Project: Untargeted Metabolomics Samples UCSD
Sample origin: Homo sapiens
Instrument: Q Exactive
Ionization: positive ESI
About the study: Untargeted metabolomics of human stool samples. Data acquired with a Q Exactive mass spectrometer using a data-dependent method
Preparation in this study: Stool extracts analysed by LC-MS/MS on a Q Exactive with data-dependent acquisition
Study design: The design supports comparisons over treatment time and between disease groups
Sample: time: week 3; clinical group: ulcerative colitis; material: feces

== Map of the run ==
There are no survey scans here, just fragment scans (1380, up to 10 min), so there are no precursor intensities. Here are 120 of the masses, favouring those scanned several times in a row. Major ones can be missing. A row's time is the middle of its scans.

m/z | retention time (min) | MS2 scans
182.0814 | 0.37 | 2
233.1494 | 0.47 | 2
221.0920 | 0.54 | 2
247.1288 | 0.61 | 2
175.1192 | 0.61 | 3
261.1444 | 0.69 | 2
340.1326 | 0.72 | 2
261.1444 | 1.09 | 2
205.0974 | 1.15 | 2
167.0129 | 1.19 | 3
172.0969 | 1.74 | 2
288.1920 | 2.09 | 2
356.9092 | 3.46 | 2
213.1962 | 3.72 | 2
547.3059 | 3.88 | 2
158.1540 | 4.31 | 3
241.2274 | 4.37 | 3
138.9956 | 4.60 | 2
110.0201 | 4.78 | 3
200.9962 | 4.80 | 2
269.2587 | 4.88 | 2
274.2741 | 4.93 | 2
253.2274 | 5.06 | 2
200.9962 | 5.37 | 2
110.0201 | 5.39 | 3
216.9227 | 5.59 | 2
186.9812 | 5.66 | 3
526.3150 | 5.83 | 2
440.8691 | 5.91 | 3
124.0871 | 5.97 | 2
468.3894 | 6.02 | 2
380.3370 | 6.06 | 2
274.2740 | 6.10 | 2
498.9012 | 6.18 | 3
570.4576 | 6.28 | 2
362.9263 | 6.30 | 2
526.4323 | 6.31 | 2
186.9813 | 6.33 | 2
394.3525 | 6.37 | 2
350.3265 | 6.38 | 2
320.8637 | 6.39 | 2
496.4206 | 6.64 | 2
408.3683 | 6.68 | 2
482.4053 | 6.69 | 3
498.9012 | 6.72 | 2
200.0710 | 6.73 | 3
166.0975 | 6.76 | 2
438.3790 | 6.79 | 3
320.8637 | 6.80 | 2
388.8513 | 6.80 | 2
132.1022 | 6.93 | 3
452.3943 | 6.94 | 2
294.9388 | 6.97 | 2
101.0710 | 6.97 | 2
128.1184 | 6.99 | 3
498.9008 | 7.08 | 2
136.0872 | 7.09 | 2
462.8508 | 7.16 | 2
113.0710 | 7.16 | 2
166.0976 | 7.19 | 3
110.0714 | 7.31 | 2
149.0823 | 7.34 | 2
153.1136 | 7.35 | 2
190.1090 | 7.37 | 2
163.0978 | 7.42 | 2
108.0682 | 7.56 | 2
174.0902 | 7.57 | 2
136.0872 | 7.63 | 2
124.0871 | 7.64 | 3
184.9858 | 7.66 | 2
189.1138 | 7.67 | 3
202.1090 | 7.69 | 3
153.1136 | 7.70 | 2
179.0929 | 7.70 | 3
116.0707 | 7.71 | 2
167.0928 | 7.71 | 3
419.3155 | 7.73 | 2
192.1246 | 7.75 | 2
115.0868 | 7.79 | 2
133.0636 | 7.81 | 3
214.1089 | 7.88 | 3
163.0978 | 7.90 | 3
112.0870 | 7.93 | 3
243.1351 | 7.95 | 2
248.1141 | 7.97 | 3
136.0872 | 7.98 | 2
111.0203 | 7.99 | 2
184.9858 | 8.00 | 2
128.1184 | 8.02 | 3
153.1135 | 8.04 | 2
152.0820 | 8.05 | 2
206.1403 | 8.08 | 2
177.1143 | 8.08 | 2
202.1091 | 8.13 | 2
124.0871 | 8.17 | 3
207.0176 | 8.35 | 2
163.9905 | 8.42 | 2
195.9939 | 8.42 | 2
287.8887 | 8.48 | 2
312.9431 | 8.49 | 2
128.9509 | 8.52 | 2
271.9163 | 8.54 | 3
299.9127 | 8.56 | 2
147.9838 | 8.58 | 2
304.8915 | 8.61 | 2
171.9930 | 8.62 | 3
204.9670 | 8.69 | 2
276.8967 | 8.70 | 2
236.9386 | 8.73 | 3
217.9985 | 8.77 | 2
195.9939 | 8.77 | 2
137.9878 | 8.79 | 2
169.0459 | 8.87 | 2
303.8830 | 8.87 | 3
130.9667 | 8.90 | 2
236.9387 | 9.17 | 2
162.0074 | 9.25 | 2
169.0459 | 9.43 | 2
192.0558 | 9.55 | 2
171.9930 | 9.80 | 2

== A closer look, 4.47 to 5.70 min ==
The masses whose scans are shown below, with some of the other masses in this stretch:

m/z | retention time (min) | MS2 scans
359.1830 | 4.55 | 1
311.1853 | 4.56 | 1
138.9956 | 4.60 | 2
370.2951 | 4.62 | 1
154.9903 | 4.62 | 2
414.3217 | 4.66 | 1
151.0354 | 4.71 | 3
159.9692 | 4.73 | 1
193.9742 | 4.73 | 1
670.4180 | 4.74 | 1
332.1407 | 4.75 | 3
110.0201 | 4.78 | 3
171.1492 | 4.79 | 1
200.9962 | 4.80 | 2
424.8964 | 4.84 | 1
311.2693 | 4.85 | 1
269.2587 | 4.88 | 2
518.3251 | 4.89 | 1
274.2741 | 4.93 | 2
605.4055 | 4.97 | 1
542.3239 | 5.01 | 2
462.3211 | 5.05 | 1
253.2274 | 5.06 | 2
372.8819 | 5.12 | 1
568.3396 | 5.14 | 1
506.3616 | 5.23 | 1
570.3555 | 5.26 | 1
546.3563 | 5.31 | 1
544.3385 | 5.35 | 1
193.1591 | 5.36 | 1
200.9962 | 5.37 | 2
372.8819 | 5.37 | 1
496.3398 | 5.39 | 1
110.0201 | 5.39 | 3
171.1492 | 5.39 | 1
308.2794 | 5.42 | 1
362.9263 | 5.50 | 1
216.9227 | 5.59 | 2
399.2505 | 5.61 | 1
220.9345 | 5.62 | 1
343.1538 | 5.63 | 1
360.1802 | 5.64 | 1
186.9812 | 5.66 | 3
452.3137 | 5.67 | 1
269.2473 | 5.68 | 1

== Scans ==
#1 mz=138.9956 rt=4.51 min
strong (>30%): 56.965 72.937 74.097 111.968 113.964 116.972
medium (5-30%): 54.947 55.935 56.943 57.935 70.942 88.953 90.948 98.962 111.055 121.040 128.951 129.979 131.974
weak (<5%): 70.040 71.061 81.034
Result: Likely inorganic or metal-containing ion.

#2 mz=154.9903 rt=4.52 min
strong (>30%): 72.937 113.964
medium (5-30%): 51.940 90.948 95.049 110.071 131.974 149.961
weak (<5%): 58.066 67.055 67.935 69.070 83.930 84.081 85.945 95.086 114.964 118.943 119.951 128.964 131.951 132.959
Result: Likely inorganic or metal-containing ion.

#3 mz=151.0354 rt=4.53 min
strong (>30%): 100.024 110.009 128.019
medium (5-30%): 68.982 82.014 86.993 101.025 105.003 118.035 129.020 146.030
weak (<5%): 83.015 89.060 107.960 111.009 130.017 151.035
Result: Probably not a sample metabolite as such: magnesium adduct ion, MgC5H7N2O2+.

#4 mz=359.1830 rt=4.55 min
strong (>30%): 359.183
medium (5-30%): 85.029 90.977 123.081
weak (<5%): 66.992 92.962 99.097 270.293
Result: Tentative composition C19H28NaO5+. A better scan would help confirm this.

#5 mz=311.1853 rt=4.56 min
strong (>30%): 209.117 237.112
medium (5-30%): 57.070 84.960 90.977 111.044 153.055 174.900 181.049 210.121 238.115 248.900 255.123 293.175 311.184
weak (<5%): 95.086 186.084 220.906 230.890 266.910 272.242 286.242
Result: Likely formula C17H26O5 ([M+H]+, ion C17H27O5+).
Fragment ions: 311.184: C17H27O5+ (precursor); 293.175: C17H25O4+; 255.123: C13H19O5+; 237.112: C13H17O4+; 209.117: C12H17O3+; 181.049: C9H9O4+; 153.055: C8H9O3+; 111.044: C6H7O2+; 57.070: C4H9+

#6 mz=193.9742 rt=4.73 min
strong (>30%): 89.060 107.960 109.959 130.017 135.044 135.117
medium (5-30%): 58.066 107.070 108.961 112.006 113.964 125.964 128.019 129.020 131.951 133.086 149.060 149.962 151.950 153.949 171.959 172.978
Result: Unassigned.

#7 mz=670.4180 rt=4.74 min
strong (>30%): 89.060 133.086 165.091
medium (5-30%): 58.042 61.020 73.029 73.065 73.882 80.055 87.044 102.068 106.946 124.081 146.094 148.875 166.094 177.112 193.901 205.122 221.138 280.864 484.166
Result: Small ions: 165.091 C10H13O2+, 133.086 C6H13O3+, 89.060 C4H9O2+, 87.044 C4H7O2+, 73.065 C4H9O+, 73.029 C3H5O2+. Possible markers: 133.086 (polyethylene glycol unit), 89.060 (polyethylene glycol unit).

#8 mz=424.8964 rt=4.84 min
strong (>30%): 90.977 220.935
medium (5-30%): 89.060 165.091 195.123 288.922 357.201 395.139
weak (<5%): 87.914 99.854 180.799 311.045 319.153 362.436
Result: Small ions: 165.091 C10H13O2+, 89.060 C4H9O2+.

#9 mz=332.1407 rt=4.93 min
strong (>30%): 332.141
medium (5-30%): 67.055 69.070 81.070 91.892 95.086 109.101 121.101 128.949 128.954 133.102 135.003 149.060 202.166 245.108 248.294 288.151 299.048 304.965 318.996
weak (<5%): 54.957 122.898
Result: Likely formula C17H18FN3O3 ([M+H]+, ion C17H19FN3O3+).

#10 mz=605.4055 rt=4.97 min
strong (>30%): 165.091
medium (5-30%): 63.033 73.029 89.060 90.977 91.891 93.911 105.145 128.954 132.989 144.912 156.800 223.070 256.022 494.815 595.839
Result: Small ions: 165.091 C10H13O2+, 89.060 C4H9O2+, 73.029 C3H5O2+. Formula candidates: C35H57O8+ 0.17.

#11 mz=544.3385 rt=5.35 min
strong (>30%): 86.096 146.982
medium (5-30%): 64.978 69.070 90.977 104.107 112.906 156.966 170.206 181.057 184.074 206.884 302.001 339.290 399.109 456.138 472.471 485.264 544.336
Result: Likely the lipid LPC 18:1 (C26H52NO7P, [M+Na]+).
Fragment ions: 544.336: C26H52NNaO7P+ (precursor); 485.264: C23H43NaO7P+; 339.290: C21H39O3+; 156.966: C3H3NaO4P+; 146.982: C2H5NaO4P+; 104.107: C5H14NO+; 86.096: C5H12N+; 69.070: C5H9+

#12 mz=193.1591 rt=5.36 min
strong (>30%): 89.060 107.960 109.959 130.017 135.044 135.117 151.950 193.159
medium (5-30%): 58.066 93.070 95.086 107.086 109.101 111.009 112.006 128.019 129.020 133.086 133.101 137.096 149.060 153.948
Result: Tentative composition C13H21O+. This spectrum alone may not be enough to confirm it. Much of the strong signal is not assigned to this ion.

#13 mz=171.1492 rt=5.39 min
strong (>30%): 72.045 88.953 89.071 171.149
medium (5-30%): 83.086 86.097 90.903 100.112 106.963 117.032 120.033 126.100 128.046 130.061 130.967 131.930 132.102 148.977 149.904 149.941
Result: Likely formula C9H18N2O ([M+H]+, ion C9H19N2O+). Much of the strong signal is not assigned to this ion.

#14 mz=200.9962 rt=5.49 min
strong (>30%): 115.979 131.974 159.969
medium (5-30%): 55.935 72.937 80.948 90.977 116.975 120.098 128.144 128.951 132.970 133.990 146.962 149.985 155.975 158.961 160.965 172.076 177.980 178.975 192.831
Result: Likely inorganic or metal-containing ion.

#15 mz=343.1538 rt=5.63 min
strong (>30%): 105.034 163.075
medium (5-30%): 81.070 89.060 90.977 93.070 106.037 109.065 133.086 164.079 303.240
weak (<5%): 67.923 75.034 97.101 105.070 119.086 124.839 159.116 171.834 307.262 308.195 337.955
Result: Tentatively Di(propylene glycol) dibenzoate, CC(COCC(C)OC(=O)c1ccccc1)OC(=O)c1ccccc1 (C20H22O5, [M+H]+). Likely class: Benzene and substituted derivatives.
Ranked candidates for C20H22O5 [M+H]+: Di(propylene glycol) dibenzoate, CC(COCC(C)OC(=O)c1ccccc1)OC(=O)c1ccccc1: 58%; 2-(2-benzoyloxypropoxy)propyl benzoate, CC(COC(=O)c1ccccc1)OCC(C)OC(=O)c1ccccc1: 11%; 3-(3-benzoyloxypropoxy)propyl benzoate, O=C(OCCCOCCCOC(=O)c1ccccc1)c1ccccc1: 10%; 2-(1-benzoyloxypropan-2-yloxy)propyl benzoate, CC(COC(=O)c1ccccc1)OC(C)COC(=O)c1ccccc1: 9%; something else: 12%
Fragment ions: 163.075: C10H11O2+; 109.065: C7H9O+; 105.034: C7H5O+; 93.070: C7H9+; 81.070: C6H9+

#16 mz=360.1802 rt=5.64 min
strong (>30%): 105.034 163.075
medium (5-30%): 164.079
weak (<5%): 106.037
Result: Elutes with scan 15, and the two masses fit one molecule, C20H22O5, as [M+H]+ there and [M+NH4]+ here. Tentatively Di(propylene glycol) dibenzoate, CC(COCC(C)OC(=O)c1ccccc1)OC(=O)c1ccccc1 (C20H22O5, [M+NH4]+). Likely class: Benzene and substituted derivatives.
Ranked candidates for C20H22O5 [M+NH4]+: Di(propylene glycol) dibenzoate, CC(COCC(C)OC(=O)c1ccccc1)OC(=O)c1ccccc1: 63%; 2-(2-benzoyloxypropoxy)propyl benzoate, CC(COC(=O)c1ccccc1)OCC(C)OC(=O)c1ccccc1: 14%; 2-(1-benzoyloxypropan-2-yloxy)propyl benzoate, CC(COC(=O)c1ccccc1)OC(C)COC(=O)c1ccccc1: 6%; 3-(3-benzoyloxypropoxy)propyl benzoate, O=C(OCCCOCCCOC(=O)c1ccccc1)c1ccccc1: 4%; something else: 13%
Fragment ions: 163.075: C10H11O2+; 105.034: C7H5O+

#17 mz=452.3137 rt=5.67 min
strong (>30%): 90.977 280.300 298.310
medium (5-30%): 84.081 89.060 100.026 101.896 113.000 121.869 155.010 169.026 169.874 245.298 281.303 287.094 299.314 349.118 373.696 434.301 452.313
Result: A weak lead: LPE O-17:1, C22H46NO6P, [M+H]+.
Fragment ions: 452.313: C22H47NO6P+ (precursor); 298.310: C19H40NO+; 280.300: C19H38N+; 169.026: C4H10O5P+; 155.010: C3H8O5P+; 113.000: CH6O4P+; 84.081: C5H10N+

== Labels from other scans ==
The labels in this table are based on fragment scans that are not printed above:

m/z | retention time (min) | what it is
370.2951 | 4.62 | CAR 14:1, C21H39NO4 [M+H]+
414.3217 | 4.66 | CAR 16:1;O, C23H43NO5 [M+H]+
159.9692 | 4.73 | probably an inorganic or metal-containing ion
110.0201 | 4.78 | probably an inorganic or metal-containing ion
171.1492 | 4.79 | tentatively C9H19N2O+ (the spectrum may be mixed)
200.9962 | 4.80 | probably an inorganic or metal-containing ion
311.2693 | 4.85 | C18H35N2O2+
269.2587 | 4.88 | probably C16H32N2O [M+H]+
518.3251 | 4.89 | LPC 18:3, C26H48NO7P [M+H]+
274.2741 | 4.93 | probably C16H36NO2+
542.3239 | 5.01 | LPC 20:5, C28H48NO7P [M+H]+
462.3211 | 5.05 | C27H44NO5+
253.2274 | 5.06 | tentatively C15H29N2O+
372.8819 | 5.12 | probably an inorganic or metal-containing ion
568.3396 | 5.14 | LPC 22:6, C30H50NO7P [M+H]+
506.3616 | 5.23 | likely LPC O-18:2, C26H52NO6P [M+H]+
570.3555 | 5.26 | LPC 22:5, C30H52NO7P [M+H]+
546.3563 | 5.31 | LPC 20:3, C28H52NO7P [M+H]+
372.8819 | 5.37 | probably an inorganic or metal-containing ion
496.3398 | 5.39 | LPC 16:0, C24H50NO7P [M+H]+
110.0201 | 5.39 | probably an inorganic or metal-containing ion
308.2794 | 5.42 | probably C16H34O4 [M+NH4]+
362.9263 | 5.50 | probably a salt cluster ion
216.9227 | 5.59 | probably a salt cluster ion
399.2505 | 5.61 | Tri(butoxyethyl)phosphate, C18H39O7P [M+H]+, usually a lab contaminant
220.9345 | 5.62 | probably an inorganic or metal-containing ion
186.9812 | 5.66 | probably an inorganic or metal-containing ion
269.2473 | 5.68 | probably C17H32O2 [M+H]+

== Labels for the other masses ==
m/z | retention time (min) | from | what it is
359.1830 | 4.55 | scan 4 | tentatively C19H28NaO5+
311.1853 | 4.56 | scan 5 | probably C17H26O5 [M+H]+
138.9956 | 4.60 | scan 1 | probably an inorganic or metal-containing ion
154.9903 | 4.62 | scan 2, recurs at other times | probably an inorganic or metal-containing ion (perhaps background, or a peak's tail)
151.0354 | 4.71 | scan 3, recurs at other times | probably a magnesium adduct ion (perhaps background, or a peak's tail)
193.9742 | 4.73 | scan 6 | unlabelled
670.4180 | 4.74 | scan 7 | unlabelled
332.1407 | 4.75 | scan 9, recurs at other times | probably C17H18FN3O3 [M+H]+ (perhaps background, or a peak's tail)
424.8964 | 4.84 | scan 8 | unlabelled
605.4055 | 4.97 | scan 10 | unlabelled
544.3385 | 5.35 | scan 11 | likely LPC 18:1, C26H52NO7P [M+Na]+
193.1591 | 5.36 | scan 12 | tentatively C13H21O+ (the spectrum may be mixed)
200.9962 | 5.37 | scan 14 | probably an inorganic or metal-containing ion
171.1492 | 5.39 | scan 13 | probably C9H18N2O [M+H]+ (the spectrum may be mixed)
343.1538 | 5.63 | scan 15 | tentatively Di(propylene glycol) dibenzoate, C20H22O5 [M+H]+, usually a lab contaminant
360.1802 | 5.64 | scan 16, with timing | probably [M+NH4]+ of the molecule that gives 343.1538 (tentatively Di(propylene glycol) dibenzoate), usually a lab contaminant
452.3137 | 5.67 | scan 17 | tentatively LPE O-17:1, C22H46NO6P [M+H]+

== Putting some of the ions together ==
- At 5.63 min, 2 masses probably come from one molecule, tentatively Di(propylene glycol) dibenzoate (C20H22O5), usually a lab contaminant: 343.1538 [M+H]+ and 360.1802 [M+NH4]+.